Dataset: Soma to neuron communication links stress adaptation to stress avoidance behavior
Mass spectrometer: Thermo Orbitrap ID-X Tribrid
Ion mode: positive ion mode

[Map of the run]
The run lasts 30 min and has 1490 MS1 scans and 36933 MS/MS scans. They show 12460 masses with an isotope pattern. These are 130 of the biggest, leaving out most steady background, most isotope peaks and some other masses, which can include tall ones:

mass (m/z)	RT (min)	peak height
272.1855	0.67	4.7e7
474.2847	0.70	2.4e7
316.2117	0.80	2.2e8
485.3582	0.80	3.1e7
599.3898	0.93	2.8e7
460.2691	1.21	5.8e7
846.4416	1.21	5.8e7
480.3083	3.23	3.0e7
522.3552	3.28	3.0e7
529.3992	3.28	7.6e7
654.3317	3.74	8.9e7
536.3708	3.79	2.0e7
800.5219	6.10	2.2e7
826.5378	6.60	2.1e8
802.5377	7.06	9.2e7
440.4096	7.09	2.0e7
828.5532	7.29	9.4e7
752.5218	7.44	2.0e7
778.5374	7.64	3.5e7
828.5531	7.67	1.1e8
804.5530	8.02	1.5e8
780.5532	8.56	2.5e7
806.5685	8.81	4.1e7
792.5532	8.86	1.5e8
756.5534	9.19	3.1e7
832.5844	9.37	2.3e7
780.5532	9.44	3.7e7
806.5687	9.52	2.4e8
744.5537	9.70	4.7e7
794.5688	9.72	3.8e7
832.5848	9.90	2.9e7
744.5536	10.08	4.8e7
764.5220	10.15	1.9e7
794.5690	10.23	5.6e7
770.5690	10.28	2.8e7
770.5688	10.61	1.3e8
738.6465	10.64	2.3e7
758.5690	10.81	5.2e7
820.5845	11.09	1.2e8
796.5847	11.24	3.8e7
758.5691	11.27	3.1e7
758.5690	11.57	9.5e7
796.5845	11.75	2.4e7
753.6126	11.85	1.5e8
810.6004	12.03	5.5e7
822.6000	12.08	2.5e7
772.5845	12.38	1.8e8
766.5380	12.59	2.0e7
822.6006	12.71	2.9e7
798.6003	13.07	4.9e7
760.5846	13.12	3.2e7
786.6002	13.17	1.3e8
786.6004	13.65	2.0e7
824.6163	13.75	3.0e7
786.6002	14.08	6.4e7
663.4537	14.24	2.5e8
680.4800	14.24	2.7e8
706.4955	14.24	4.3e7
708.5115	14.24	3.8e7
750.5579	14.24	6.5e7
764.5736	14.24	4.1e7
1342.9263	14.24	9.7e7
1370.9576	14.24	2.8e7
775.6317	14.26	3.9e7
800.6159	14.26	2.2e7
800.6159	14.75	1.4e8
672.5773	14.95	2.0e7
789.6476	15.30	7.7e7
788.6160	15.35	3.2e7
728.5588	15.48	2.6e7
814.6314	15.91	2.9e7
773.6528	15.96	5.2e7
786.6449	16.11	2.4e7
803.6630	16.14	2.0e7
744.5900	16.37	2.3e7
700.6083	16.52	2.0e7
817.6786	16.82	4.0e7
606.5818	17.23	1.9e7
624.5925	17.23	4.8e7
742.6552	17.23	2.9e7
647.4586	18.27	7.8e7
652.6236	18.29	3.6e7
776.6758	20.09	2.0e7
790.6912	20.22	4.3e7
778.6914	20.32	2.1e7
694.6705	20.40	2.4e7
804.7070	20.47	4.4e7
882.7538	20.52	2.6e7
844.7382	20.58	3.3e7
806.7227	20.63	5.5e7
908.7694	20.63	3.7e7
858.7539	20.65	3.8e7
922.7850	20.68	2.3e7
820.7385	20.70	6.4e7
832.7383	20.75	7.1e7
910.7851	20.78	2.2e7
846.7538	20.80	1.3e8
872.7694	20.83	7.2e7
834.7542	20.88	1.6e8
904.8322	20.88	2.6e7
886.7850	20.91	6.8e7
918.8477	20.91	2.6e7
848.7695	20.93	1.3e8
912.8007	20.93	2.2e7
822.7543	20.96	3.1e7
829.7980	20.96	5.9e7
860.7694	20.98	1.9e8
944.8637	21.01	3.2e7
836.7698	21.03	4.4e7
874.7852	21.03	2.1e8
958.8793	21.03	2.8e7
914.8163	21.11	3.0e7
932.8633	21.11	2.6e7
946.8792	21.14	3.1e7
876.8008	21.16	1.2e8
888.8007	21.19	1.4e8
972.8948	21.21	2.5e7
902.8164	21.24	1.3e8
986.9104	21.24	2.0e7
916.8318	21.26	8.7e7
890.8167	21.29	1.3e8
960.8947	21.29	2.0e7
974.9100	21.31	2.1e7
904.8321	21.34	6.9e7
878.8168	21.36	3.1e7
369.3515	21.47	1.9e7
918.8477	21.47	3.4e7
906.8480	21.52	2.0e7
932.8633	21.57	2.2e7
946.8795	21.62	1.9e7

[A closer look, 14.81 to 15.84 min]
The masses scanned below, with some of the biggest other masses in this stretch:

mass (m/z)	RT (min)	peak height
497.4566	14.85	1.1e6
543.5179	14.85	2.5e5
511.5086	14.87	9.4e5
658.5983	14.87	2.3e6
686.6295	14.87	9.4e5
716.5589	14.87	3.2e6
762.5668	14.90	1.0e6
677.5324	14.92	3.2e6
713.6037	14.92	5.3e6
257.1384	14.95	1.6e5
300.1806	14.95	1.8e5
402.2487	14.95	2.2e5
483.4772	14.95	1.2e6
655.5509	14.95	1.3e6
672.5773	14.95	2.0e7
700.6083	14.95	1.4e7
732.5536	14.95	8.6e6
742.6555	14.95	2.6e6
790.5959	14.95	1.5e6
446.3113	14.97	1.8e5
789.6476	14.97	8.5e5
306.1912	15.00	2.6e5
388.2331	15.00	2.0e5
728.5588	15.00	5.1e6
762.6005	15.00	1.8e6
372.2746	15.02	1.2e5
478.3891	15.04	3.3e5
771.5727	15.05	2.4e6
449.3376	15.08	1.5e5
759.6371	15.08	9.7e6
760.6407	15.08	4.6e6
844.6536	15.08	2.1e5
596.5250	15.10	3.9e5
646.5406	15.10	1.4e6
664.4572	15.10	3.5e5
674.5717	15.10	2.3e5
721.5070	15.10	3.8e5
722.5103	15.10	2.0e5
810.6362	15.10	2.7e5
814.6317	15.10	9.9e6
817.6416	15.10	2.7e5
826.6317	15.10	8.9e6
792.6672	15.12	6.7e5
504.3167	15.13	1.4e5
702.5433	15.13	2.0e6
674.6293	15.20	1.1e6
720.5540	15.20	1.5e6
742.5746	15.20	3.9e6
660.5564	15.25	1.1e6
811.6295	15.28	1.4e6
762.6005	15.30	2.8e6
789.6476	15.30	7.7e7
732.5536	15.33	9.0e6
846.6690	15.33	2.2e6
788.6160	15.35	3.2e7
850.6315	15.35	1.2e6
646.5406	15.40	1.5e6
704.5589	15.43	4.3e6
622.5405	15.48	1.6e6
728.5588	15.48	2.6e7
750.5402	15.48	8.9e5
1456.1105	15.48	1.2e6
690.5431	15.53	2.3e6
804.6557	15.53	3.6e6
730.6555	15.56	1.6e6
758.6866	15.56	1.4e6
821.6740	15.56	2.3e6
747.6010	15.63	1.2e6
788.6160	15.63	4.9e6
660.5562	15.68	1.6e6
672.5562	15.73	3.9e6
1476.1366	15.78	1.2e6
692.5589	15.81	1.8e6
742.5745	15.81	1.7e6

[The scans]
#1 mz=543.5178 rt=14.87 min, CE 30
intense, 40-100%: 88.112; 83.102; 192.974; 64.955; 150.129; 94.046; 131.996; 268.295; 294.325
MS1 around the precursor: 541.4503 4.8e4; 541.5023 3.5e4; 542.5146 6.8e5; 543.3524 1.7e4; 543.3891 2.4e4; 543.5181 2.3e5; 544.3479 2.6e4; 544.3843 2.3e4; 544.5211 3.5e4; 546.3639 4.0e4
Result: Tentative composition C33H68NO4+. The selected precursor is its M+1 isotope peak.

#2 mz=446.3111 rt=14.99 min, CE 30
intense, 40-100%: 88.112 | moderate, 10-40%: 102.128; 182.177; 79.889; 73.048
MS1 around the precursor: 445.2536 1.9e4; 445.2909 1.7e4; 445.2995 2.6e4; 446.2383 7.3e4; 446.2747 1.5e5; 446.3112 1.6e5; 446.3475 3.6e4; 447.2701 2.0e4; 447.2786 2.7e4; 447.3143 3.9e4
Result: Small ions: 102.128 C6H16N+, 88.112 C5H14N+. Formula: undetermined. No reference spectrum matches. The spectrum may be mixed.

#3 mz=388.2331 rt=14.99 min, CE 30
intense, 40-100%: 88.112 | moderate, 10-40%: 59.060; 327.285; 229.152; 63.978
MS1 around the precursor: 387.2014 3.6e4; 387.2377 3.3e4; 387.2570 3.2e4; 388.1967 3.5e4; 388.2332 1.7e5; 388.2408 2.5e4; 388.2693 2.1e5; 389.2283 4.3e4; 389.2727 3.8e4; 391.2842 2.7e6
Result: Small ions: 88.112 C5H14N+, 59.060 C2H7N2+. Formula: undetermined. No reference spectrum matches. The spectrum may be mixed.

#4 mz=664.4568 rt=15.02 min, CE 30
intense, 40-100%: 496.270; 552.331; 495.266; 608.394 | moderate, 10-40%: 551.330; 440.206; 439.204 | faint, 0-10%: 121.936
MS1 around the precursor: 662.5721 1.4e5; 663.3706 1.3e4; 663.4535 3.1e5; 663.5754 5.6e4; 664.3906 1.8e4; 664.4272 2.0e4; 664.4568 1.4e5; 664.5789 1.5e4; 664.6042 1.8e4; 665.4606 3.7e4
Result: Composition C42H64O4P+; not identified further. The selected precursor is its M+1 isotope peak.

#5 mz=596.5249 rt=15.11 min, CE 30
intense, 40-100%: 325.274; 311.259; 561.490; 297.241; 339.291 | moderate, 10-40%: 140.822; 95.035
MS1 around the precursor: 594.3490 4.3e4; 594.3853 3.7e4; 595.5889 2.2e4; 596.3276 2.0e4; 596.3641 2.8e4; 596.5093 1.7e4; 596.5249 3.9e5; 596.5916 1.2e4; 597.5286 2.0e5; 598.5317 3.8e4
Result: Composition C36H70NO5+; not identified further.

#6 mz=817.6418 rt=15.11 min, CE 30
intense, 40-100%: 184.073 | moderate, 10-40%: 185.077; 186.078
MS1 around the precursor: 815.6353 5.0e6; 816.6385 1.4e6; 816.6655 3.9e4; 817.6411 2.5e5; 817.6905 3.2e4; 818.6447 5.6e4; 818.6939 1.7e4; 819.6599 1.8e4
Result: Tentative composition C45H90N2O8P+.
Fragment ions:
184.073: C5H15NO4P+

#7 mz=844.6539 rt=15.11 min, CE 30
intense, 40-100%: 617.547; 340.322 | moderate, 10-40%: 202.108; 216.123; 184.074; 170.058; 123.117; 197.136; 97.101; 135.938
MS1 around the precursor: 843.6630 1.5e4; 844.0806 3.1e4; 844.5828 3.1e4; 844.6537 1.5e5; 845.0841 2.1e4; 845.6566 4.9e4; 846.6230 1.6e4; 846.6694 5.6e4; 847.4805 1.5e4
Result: Tentative composition C46H91N3O8P+. This ion alone may not settle the call. Estimated probability 0.79.
Fragment ions:
97.101: C7H13+
123.117: C9H15+
170.058: C4H13NO4P+
184.074: C5H15NO4P+
202.108: C9H16NO4+
216.123: C10H18NO4+
617.547: C38H71N3O3+•

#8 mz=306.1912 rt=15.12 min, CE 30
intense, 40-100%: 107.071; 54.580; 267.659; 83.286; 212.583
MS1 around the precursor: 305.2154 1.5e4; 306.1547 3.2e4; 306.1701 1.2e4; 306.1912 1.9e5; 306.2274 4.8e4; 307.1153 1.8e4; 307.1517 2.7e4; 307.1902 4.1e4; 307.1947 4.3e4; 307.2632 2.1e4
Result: Tentative composition C14H28NO6+. A better scan would help confirm this. Some main peaks are unassigned, so the spectrum may be mixed.

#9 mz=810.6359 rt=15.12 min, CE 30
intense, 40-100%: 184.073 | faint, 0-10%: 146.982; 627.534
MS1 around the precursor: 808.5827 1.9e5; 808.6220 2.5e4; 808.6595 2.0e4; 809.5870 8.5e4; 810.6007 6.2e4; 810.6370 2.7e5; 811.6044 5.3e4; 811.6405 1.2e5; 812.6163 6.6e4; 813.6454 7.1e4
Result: Tentative composition C47H89NO7P+.
Fragment ions:
184.073: C5H15NO4P+
627.534: C41H71O4+

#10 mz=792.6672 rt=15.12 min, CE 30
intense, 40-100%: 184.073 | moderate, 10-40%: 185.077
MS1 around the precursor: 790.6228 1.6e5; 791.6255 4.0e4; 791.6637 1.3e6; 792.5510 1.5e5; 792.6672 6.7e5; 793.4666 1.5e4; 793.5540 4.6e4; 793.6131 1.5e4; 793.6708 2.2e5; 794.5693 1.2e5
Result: Tentative composition C44H92N2O7P+. The selected precursor is its M+1 isotope peak. Estimated probability 0.71.

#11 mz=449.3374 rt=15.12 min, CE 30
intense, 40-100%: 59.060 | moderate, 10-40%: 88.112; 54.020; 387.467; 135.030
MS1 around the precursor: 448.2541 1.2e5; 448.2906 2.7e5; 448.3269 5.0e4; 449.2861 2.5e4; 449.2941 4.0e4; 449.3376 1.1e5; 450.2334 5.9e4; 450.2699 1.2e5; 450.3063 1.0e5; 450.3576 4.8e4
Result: Small ions: 135.030 C5H3N4O+, 88.112 C5H14N+, 59.060 C2H7N2+. Candidate ion formulas, none certain: C26H45N2O4+, score 0.30. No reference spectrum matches.

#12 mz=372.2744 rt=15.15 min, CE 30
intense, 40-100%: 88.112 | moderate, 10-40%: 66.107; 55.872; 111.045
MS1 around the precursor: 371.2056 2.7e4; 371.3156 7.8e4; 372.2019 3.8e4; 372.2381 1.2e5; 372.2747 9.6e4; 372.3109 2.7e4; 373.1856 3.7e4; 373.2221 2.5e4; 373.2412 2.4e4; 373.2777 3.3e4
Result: Tentative composition C20H38NO5+. Estimated probability 0.58. The spectrum may be mixed.
Fragment ions:
88.112: C5H14N+
111.045: C6H7O2+

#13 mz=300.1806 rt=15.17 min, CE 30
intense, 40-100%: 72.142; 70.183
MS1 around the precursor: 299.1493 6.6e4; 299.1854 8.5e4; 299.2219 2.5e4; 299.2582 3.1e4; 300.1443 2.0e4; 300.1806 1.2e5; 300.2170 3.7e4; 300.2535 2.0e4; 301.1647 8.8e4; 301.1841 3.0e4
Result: Tentative composition C15H26NO5+. A better scan would help confirm this. Some main peaks are unassigned, so the spectrum may be mixed.

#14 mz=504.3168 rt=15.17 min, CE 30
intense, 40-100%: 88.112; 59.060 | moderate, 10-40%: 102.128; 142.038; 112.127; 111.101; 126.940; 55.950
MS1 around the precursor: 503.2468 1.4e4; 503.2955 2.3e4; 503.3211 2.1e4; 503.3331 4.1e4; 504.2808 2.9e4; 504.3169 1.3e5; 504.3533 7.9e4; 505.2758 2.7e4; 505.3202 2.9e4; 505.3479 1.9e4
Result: Small ions: 102.128 C6H16N+, 88.112 C5H14N+, 59.060 C2H7N2+. Formula: undetermined. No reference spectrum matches.

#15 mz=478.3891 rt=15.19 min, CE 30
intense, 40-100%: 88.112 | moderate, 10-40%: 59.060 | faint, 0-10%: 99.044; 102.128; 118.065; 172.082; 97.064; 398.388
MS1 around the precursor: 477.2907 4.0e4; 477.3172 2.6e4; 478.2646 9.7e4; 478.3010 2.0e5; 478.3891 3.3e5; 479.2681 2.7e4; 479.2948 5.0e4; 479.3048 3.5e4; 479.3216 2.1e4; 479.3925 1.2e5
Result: Tentative composition C29H52NO4+. Estimated probability 0.76. The spectrum may be mixed.
Fragment ions:
88.112: C5H14N+
97.064: C6H9O+
99.044: C5H7O2+
102.128: C6H16N+
118.065: C8H8N+

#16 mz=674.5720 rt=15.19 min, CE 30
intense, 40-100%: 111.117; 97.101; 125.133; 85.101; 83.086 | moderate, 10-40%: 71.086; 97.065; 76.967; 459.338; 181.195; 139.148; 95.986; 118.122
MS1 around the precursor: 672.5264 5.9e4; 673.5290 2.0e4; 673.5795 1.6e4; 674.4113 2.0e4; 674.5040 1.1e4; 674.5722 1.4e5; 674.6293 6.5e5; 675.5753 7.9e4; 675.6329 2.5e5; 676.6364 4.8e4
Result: Candidate ion formulas, none certain: C42H76NO5+, score 0.91. Assuming C42H76NO5+: assigned product ions: 181.195 C13H25+, 139.148 C10H19+, 125.133 C9H17+, 111.117 C8H15+, 97.101 C7H13+, 97.065 C6H9O+, 85.101 C6H13+, 83.086 C6H11+, 71.086 C5H11+. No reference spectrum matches. The spectrum may be mixed.

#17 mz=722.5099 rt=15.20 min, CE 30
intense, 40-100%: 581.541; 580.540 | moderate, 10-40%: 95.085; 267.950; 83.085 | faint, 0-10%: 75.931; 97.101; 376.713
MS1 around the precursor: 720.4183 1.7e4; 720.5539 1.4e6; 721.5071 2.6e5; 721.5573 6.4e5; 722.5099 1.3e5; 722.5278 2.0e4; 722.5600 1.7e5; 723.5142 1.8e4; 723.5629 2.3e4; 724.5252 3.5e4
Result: Small ions: 97.101 C7H13+, 95.085 C7H11+, 83.085 C6H11+. Formula: undetermined. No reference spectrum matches. The spectrum may be mixed.

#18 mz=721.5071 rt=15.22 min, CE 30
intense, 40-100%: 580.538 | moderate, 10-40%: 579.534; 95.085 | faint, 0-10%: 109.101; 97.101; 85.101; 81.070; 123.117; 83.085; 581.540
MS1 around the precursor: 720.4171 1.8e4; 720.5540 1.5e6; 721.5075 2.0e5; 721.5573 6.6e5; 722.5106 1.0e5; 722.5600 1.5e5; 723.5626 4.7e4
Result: Small ions: 123.117 C9H15+, 109.101 C8H13+, 97.101 C7H13+, 95.085 C7H11+, 85.101 C6H13+, 83.085 C6H11+, 81.070 C6H9+. Formula: undetermined. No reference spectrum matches. The spectrum may be mixed.

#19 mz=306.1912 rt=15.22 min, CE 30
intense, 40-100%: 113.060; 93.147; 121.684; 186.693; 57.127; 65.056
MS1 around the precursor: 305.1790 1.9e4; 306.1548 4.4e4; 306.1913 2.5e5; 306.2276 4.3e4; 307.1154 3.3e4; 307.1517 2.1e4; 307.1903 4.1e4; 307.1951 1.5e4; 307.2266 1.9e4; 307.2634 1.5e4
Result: Tentative composition C14H28NO6+. A better scan would help confirm this. Some main peaks are unassigned, so the spectrum may be mixed.

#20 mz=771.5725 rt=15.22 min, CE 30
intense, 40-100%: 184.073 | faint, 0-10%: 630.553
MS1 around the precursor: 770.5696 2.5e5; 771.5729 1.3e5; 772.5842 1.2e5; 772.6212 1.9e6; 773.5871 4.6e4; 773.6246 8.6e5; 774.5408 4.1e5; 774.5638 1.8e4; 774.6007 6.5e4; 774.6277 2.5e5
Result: Composition C43H81NO8P+; not identified further. The selected precursor is its M+1 isotope peak. Estimated probability 0.98.

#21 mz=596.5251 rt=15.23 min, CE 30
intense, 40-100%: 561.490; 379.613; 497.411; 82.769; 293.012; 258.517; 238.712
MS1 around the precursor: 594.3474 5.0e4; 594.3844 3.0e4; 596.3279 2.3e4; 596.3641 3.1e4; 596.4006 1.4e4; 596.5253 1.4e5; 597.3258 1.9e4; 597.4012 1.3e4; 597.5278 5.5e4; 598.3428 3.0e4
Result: Composition C36H70NO5+; not identified further. A better scan would help confirm this. Some main peaks are unassigned, so the spectrum may be mixed.

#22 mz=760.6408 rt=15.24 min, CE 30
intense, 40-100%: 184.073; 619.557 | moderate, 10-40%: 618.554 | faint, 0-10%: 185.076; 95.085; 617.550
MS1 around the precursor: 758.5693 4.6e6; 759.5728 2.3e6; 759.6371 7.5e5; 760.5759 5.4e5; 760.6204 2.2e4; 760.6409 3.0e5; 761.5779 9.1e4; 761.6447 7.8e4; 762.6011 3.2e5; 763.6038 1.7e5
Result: [M+H]+ of SM 38:1;O2, C43H87N2O6P. The selected precursor is its M+1 isotope peak. Estimated probability 0.93. The spectrum may be mixed.

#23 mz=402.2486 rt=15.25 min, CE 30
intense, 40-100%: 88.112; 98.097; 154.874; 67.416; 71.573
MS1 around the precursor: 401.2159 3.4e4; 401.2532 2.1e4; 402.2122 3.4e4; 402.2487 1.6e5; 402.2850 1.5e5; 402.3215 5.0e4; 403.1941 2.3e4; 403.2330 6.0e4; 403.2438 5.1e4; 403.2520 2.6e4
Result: Tentative composition C20H36NO7+. This ion alone may not settle the call. The spectrum may be mixed.

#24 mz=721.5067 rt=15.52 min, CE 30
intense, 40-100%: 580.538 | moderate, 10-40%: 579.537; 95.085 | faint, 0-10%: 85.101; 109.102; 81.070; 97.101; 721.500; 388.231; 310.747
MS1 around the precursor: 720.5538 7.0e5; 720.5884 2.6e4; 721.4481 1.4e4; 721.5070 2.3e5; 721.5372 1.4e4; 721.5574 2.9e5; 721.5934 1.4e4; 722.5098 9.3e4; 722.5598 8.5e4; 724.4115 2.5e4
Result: Tentative composition C44H70N2O4P+. This ion alone may not settle the call. The spectrum may be mixed.

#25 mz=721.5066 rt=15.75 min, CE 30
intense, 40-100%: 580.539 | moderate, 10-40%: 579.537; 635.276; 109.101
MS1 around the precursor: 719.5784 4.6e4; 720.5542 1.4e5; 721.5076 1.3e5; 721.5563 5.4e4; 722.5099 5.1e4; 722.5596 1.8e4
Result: Tentative composition C44H70N2O4P+. This ion alone may not settle the call. Some main peaks are unassigned, so the spectrum may be mixed.

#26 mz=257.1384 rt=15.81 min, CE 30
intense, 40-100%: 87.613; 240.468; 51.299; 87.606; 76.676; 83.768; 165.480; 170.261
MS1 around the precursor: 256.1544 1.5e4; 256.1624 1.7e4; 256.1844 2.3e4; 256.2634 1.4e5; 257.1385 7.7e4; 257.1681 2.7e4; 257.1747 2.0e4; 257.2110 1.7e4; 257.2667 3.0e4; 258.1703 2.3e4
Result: Tentative composition C13H21O5+. This ion alone may not settle the call. Some main peaks are unassigned, so the spectrum may be mixed. The spectrum may be mixed.

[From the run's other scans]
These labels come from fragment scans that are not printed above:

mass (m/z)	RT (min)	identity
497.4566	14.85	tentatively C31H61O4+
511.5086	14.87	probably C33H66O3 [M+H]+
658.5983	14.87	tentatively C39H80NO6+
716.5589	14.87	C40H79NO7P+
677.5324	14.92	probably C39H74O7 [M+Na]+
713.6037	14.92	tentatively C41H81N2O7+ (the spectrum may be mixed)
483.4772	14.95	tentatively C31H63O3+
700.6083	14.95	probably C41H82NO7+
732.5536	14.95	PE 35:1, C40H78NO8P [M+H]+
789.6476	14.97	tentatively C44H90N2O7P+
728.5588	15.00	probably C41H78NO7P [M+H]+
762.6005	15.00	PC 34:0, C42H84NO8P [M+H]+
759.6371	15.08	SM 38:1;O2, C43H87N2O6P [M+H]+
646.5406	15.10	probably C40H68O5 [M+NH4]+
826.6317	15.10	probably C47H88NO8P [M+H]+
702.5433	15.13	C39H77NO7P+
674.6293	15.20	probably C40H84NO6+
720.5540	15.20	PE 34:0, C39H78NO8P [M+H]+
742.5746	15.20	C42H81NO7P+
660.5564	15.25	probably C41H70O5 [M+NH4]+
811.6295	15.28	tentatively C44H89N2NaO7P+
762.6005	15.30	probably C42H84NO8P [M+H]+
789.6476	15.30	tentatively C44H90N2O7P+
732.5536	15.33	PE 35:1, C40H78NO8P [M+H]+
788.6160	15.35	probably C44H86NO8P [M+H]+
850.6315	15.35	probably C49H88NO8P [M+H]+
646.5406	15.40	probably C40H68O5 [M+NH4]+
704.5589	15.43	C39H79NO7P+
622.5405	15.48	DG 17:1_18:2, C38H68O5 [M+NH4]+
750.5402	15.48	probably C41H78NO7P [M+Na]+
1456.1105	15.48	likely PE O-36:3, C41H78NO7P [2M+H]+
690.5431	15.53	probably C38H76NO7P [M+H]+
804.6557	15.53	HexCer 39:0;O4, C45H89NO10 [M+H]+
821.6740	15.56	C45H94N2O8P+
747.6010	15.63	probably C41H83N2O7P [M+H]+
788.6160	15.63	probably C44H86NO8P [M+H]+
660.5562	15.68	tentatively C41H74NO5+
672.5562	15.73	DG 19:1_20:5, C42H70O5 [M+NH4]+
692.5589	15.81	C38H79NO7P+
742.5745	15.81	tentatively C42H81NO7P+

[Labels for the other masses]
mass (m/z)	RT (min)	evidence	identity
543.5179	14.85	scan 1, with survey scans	probably an isotope peak of 542.5145
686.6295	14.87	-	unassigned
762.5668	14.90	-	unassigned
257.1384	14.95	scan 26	tentatively C13H21O5+ (the spectrum may be mixed)
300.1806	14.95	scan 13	tentatively C15H26NO5+ (the spectrum may be mixed)
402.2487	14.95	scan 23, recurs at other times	tentatively C20H36NO7+ (the spectrum may be mixed) (perhaps background, or a peak's tail)
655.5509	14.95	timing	probably [M+H]+ of the molecule that gives 677.5324 (C39H74O7)
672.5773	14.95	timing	probably [M+NH4]+ of the molecule that gives 677.5324 (C39H74O7)
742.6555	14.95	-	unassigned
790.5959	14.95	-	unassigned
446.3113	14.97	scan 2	unassigned
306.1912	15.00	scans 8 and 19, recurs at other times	tentatively C14H28NO6+ (the spectrum may be mixed) (perhaps background, or a peak's tail)
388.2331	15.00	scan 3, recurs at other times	unassigned (perhaps background, or a peak's tail)
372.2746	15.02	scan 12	tentatively C20H38NO5+ (the spectrum may be mixed)
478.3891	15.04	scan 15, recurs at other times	tentatively C29H52NO4+ (the spectrum may be mixed) (perhaps background, or a peak's tail)
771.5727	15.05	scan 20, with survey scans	probably an isotope peak of 770.5692
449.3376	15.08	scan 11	unassigned
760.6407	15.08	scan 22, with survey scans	probably an isotope peak of 759.6371
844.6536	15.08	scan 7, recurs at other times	tentatively C46H91N3O8P+ (perhaps background, or a peak's tail)
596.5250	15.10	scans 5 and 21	probably C36H70NO5+
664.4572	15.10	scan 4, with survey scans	probably an isotope peak of 663.4538
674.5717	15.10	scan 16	unassigned
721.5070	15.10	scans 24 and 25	tentatively C44H70N2O4P+ (the spectrum may be mixed)
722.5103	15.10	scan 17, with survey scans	probably an isotope peak of 721.5070
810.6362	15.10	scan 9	tentatively C47H89NO7P+
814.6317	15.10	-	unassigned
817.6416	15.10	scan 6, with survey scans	probably an isotope peak of 814.6317, and not the ion that its scan alone suggests
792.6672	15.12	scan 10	perhaps an isotope peak of C44H92N2O7P+
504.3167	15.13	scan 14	unassigned
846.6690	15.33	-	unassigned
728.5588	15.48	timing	probably [M+H]+ of the molecule that gives 750.5402 (C41H78NO7P)
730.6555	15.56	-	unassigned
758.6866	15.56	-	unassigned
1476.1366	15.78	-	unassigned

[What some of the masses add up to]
- At 14.92 min, 3 masses probably come from one molecule, C39H74O7: 677.5324 [M+Na]+, 655.5509 [M+H]+ and 672.5773 [M+NH4]+.
- At 15.48 min, 2 masses probably come from one molecule, C41H78NO7P: 750.5402 [M+Na]+ and 728.5588 [M+H]+.